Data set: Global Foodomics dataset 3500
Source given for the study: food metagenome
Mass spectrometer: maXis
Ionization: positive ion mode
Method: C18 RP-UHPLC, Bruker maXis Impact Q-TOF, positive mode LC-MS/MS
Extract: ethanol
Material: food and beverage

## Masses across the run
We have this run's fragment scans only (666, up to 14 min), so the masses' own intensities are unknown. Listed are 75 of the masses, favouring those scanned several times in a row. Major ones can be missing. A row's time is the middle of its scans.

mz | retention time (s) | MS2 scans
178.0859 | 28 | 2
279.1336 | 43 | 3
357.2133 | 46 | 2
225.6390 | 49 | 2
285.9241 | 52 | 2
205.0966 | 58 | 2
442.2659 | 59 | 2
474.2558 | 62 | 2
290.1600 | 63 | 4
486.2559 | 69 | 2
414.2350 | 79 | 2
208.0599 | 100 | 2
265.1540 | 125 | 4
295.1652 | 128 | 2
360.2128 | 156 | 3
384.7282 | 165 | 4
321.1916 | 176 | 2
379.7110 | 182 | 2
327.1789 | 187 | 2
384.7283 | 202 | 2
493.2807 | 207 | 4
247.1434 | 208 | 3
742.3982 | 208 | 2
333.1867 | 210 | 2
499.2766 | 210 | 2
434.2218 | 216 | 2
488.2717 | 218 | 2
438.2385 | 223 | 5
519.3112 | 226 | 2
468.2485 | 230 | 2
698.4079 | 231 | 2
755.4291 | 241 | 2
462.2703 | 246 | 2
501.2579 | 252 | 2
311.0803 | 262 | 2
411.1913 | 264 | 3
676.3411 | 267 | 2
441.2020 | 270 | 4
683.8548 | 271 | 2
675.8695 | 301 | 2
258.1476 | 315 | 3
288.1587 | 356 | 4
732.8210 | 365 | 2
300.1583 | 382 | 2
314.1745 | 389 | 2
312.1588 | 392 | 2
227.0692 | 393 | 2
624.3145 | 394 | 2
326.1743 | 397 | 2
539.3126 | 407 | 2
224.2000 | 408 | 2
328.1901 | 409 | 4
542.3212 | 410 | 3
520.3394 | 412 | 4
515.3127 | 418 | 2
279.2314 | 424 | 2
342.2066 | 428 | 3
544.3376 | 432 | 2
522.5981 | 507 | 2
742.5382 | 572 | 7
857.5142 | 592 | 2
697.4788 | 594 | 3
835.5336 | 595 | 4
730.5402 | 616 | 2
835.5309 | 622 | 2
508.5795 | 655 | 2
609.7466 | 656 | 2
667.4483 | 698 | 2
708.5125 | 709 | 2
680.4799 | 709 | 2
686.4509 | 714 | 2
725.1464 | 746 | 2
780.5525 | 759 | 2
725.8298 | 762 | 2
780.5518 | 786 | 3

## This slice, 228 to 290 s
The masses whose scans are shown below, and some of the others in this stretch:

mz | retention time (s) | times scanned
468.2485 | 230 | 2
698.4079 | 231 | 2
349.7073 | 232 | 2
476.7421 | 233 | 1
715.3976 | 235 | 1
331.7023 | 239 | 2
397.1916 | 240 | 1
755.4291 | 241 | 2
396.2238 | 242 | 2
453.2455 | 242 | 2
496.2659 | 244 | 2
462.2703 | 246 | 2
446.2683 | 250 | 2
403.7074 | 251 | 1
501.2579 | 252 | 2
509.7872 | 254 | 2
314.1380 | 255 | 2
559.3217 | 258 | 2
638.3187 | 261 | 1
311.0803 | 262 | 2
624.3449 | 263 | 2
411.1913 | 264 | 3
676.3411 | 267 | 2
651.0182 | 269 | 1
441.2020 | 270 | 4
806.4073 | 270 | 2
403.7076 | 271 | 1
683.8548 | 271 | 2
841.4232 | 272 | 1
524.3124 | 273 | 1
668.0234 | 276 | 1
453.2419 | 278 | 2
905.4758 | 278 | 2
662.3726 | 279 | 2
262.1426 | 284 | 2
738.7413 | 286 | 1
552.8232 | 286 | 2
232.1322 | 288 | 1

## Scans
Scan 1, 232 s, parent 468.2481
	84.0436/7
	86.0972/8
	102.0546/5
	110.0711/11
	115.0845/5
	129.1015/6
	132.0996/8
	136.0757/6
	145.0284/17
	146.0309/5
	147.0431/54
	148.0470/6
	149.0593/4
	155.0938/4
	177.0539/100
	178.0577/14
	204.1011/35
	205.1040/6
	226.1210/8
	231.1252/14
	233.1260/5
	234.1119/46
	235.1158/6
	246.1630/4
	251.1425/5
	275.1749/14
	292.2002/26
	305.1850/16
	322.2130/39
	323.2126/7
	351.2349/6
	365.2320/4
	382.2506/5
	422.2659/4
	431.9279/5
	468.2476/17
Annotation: Composition C26H34N3O5+; not identified further. Estimated probability 1.00. Likely class: Cinnamic acids and derivatives.
Peak formulas, by exact mass:
  468.2476 = C26H34N3O5+ precursor
  305.1850 = C17H25N2O3+
  292.2002 = C16H26N3O2+
  275.1749 = C16H23N2O2+
  251.1425 = C18H19O+
  234.1119 = C13H16NO3+
  231.1252 = C14H17NO2+•
  226.1210 = C15H16NO+
  204.1011 = C12H14NO2+
  177.0539 = C10H9O3+
  149.0593 = C9H9O2+
  147.0431 = C9H7O2+
  145.0284 = C9H5O2+
  136.0757 = C8H10NO+
  129.1015 = C6H13N2O+
  110.0711 = C5H8N3+
  102.0546 = C4H8NO2+
  84.0436 = C4H6NO+

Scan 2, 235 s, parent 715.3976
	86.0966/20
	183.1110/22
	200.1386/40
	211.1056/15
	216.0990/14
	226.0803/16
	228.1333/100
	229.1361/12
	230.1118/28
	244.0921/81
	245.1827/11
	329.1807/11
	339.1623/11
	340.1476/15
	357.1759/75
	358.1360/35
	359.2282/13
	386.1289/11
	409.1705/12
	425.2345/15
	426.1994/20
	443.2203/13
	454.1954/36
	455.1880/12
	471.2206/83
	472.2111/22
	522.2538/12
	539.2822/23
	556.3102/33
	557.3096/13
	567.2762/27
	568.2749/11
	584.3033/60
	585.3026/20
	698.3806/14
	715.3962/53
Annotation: Likely formula C31H54N8O11 ([M+H]+, ion C31H55N8O11+). Estimated probability 0.98.
Peak formulas, by exact mass:
  715.3962 = C31H55N8O11+ precursor
  557.3096 = C21H45N6O11+
  522.2538 = C24H36N5O8+
  472.2111 = C18H30N7O8+
  454.1954 = C21H30N2O9+•
  426.1994 = C20H30N2O8+•
  245.1827 = C8H21N8O+
  230.1118 = C9H16N3O4+
  228.1333 = C10H18N3O3+
  226.0803 = C9H12N3O4+
  216.0990 = C9H10N7+
  200.1386 = C9H18N3O2+
  86.0966 = C5H12N+

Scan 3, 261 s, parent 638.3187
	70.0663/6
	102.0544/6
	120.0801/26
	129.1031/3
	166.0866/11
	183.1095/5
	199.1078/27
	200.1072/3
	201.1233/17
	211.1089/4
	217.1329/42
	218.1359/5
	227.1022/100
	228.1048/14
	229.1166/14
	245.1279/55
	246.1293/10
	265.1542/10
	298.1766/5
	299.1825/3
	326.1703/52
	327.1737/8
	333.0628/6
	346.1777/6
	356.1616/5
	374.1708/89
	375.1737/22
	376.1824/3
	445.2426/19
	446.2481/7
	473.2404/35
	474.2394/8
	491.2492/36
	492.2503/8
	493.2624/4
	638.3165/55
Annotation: Likely formula C33H43N5O8 ([M+H]+, ion C33H44N5O8+). Estimated probability 1.00.
Peak formulas, by exact mass:
  638.3165 = C33H44N5O8+ precursor
  473.2404 = C29H33N2O4+
  445.2426 = C23H33N4O5+
  346.1777 = C23H24NO2+
  326.1703 = C15H24N3O5+
  265.1542 = C14H21N2O3+
  245.1279 = C14H17N2O2+
  229.1166 = C10H17N2O4+
  227.1022 = C10H15N2O4+
  217.1329 = C13H17N2O+
  201.1233 = C9H17N2O3+
  199.1078 = C9H15N2O3+
  120.0801 = C8H10N+
  102.0544 = C4H8NO2+
Chance of each structure for C33H43N5O8 [M+H]+:
  0.22 CC(C)C(NC(=O)C(CCC(=O)O)NC(=O)C1CCCN1C(=O)C(N)Cc1ccccc1)C(=O)NC(Cc1ccccc1)C(=O)O (in silico)
  0.78 not listed

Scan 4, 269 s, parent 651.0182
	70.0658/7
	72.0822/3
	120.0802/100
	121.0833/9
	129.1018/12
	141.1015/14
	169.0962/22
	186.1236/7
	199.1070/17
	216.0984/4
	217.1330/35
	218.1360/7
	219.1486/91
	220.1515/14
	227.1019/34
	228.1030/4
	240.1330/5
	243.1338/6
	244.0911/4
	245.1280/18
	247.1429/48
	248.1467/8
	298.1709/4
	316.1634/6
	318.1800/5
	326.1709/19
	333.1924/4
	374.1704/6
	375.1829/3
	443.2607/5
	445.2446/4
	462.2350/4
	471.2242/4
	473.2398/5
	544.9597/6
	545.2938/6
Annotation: Low-mass fragments fit 129.1018 C6H13N2O+, 120.0802 C8H10N+. Formula: undetermined. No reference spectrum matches.

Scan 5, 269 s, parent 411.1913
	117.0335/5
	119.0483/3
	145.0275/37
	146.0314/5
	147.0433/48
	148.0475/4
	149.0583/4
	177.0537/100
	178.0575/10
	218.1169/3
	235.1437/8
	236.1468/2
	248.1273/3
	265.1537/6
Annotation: Likely COc1cc(C=CC(=O)NCCCCNC(=O)C=Cc2ccc(O)cc2)ccc1O (C23H26N2O5, [M+H]+). Estimated probability 0.72. Likely class: Cinnamic acids and derivatives.
Peak formulas, by exact mass:
  265.1537 = C14H21N2O3+
  235.1437 = C13H19N2O2+
  177.0537 = C10H9O3+ feruloyl acylium
  149.0583 = C9H9O2+
  147.0433 = C9H7O2+ coumaroyl acylium
  145.0275 = C9H5O2+
  117.0335 = C8H5O+
Chance of each structure for C23H26N2O5 [M+H]+:
  0.72 COc1cc(C=CC(=O)NCCCCNC(=O)C=Cc2ccc(O)cc2)ccc1O
  0.04 Coumaroyl feruloylputrescine, COc1cc(C=CC(=O)N(CCCCN)C(=O)C=Cc2ccc(O)cc2)ccc1O
  0.24 not listed

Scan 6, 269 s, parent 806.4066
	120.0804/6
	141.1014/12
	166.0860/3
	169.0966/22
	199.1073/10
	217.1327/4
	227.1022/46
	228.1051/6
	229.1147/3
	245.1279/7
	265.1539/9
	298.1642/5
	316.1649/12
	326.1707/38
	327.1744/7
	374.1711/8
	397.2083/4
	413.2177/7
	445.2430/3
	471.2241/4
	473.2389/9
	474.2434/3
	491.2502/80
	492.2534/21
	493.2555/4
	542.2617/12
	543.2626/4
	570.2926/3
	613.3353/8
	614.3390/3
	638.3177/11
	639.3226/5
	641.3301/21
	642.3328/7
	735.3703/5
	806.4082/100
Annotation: [M+H]+ of C41H55N7O10; probably CC(N)C(=O)N1CCCC1C(=O)NC(Cc1ccccc1)C(=O)N1CCCC1C(=O)NC(CCC(=O)O)C(=O)NC(C(=O)NC(Cc1ccccc1)C(=O)O)C(C)C or a near isomer. Estimated probability 0.74.
Peak formulas, by exact mass:
  806.4082 = C41H56N7O10+ precursor
  735.3703 = C38H51N6O9+ (C3H5NO lost)
  316.1649 = C17H22N3O3+
  265.1539 = C14H21N2O3+
  245.1279 = C14H17N2O2+
  217.1327 = C13H17N2O+
  199.1073 = C9H15N2O3+
  169.0966 = C8H13N2O2+
  141.1014 = C7H13N2O+
  120.0804 = C8H10N+

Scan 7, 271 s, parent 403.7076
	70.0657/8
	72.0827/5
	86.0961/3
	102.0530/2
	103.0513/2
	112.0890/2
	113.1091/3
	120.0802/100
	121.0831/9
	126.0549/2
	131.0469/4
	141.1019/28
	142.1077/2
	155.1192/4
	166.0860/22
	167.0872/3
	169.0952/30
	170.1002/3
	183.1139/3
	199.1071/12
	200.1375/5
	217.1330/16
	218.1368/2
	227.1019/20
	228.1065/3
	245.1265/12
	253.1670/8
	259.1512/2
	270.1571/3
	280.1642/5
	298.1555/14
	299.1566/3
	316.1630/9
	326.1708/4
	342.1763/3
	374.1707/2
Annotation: Low-mass fragments fit 141.1019 C7H13N2O+, 120.0802 C8H10N+, 70.0657 C4H8N+. Formula: undetermined. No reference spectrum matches.

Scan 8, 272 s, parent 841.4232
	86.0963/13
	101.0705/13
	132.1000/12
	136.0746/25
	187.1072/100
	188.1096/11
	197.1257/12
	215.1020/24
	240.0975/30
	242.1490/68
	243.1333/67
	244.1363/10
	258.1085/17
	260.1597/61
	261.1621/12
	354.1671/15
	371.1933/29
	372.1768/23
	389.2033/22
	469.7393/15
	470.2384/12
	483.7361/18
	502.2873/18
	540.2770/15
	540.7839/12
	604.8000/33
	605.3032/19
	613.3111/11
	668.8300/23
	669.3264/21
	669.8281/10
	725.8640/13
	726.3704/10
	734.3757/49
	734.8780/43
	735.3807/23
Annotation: Low-mass fragments fit 101.0705 C4H9N2O+, 86.0963 C5H12N+. Formula: undetermined. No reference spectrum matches.

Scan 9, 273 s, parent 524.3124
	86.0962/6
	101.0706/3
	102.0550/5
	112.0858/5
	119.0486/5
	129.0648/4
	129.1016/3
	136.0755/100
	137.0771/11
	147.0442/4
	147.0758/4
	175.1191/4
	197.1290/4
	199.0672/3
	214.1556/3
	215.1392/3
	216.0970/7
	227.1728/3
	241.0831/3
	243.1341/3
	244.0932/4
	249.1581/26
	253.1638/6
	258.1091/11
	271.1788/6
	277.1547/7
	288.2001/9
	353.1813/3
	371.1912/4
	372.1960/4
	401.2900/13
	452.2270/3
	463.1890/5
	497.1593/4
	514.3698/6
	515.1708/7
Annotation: Low-mass fragments fit 136.0755 C8H10NO+, 112.0858 C5H10N3+, 86.0962 C5H12N+. Formula: undetermined. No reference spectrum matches.

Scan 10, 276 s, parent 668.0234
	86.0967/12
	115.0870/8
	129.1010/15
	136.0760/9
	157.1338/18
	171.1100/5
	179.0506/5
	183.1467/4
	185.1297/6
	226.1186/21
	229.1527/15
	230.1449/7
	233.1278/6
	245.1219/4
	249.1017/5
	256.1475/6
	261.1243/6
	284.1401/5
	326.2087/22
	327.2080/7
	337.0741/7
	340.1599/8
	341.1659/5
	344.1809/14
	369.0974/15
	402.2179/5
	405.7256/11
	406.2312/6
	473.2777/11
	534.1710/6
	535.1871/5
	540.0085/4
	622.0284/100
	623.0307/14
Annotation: Low-mass fragments fit 157.1338 C8H17N2O+, 136.0760 C8H10NO+, 115.0870 C5H11N2O+, 86.0967 C5H12N+. Formula: undetermined. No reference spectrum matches.

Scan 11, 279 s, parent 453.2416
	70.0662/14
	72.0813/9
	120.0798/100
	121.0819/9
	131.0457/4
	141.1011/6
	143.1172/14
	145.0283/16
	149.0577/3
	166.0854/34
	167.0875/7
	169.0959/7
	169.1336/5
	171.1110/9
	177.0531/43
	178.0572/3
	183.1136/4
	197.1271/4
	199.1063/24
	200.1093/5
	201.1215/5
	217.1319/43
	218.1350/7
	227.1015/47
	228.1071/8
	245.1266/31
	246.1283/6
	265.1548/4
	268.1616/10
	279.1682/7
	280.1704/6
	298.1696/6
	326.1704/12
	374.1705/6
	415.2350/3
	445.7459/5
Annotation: Low-mass fragments fit 120.0798 C8H10N+, 72.0813 C4H10N+. Formula: undetermined. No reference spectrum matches.

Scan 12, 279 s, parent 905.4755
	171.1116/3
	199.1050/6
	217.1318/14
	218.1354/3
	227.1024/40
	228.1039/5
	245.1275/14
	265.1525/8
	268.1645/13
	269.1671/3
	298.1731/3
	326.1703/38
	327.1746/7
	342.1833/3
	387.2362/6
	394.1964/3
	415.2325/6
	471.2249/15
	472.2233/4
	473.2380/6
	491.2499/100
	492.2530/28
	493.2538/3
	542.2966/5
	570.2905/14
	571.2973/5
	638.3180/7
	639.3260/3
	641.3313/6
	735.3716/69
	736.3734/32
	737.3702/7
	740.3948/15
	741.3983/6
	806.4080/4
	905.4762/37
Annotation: [M+H]+ of C46H64N8O11; probably CC(NC(=O)C(N)C(C)C)C(=O)N1CCCC1C(=O)NC(Cc1ccccc1)C(=O)N1CCCC1C(=O)NC(CCC(=O)O)C(=O)NC(C(=O)NC(Cc1ccccc1)C(=O)O)C(C)C or a near isomer. Estimated probability 0.78. Likely class: Carboxylic acids and derivatives.
Peak formulas, by exact mass:
  905.4762 = C46H65N8O11+ precursor
  737.3702 = C39H53N4O10+
  268.1645 = C13H22N3O3+
  265.1525 = C14H21N2O3+
  245.1275 = C14H17N2O2+
  217.1318 = C13H17N2O+

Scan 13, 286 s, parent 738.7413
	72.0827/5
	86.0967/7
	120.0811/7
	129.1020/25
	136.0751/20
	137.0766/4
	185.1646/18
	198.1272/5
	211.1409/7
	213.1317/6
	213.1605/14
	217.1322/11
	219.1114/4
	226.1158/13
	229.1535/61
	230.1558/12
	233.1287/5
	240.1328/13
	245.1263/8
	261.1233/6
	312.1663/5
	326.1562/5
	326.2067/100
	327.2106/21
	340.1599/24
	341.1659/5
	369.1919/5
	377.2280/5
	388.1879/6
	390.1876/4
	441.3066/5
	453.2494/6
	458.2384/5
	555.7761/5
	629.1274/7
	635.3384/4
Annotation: Low-mass fragments fit 129.1020 C6H13N2O+, 120.0811 C8H10N+, 86.0967 C5H12N+. Formula: undetermined. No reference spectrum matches.

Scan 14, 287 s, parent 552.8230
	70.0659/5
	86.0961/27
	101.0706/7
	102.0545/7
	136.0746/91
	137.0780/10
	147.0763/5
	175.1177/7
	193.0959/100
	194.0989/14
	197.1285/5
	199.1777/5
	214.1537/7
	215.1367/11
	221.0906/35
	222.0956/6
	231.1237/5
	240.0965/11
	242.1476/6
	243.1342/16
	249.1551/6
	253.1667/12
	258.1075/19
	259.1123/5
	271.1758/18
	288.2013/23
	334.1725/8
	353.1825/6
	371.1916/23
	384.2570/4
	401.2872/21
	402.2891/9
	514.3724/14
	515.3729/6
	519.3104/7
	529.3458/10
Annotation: Low-mass fragments fit 102.0545 C4H8NO2+, 101.0706 C4H9N2O+, 86.0961 C5H12N+. Formula: undetermined. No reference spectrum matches.

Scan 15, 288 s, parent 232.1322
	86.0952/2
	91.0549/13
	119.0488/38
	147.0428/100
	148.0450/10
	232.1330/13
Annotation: Composition C14H18NO2+; not identified further. Estimated probability 1.00. Likely class: Cinnamic acids and derivatives.
Peak formulas, by exact mass:
  232.1330 = C14H18NO2+ precursor
  147.0428 = C9H7O2+ (C5H11N lost)
  119.0488 = C8H7O+

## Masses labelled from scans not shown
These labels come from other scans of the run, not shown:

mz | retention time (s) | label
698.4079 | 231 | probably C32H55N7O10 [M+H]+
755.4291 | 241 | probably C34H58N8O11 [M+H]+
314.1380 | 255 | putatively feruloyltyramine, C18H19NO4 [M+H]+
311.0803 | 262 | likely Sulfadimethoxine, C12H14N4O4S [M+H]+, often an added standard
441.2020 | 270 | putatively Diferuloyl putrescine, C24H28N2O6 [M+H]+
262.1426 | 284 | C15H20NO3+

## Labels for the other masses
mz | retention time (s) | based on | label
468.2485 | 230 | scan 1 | C26H34N3O5+
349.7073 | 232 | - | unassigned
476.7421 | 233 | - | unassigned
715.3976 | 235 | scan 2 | probably C31H54N8O11 [M+H]+
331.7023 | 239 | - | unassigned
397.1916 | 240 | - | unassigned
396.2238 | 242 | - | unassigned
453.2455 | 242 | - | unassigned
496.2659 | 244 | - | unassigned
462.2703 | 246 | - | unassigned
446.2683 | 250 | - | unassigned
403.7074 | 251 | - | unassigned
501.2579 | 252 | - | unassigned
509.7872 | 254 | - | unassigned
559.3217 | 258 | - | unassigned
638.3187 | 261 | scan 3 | probably C33H43N5O8 [M+H]+
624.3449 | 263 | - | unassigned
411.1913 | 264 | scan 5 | likely COc1cc(C=CC(=O)NCCCCNC(=O)C=Cc2ccc(O)cc2)ccc1O, C23H26N2O5 [M+H]+
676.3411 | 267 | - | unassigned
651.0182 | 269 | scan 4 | unassigned
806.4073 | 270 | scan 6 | likely CC(N)C(=O)N1CCCC1C(=O)NC(Cc1ccccc1)C(=O)N1CCCC1C(=O)NC(CCC(=O)O)C(=O)NC(C(=O)NC(Cc1ccccc1)C(=O)O)C(C)C or an isomer, C41H55N7O10 [M+H]+
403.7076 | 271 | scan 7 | unassigned
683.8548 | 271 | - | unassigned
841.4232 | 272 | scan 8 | unassigned
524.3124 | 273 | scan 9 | unassigned
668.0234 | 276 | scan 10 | unassigned
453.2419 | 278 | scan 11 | unassigned
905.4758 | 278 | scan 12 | likely CC(NC(=O)C(N)C(C)C)C(=O)N1CCCC1C(=O)NC(Cc1ccccc1)C(=O)N1CCCC1C(=O)NC(CCC(=O)O)C(=O)NC(C(=O)NC(Cc1ccccc1)C(=O)O)C(C)C or an isomer, C46H64N8O11 [M+H]+
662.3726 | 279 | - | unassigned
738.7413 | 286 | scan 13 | unassigned
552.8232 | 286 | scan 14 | unassigned
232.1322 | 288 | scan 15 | C14H18NO2+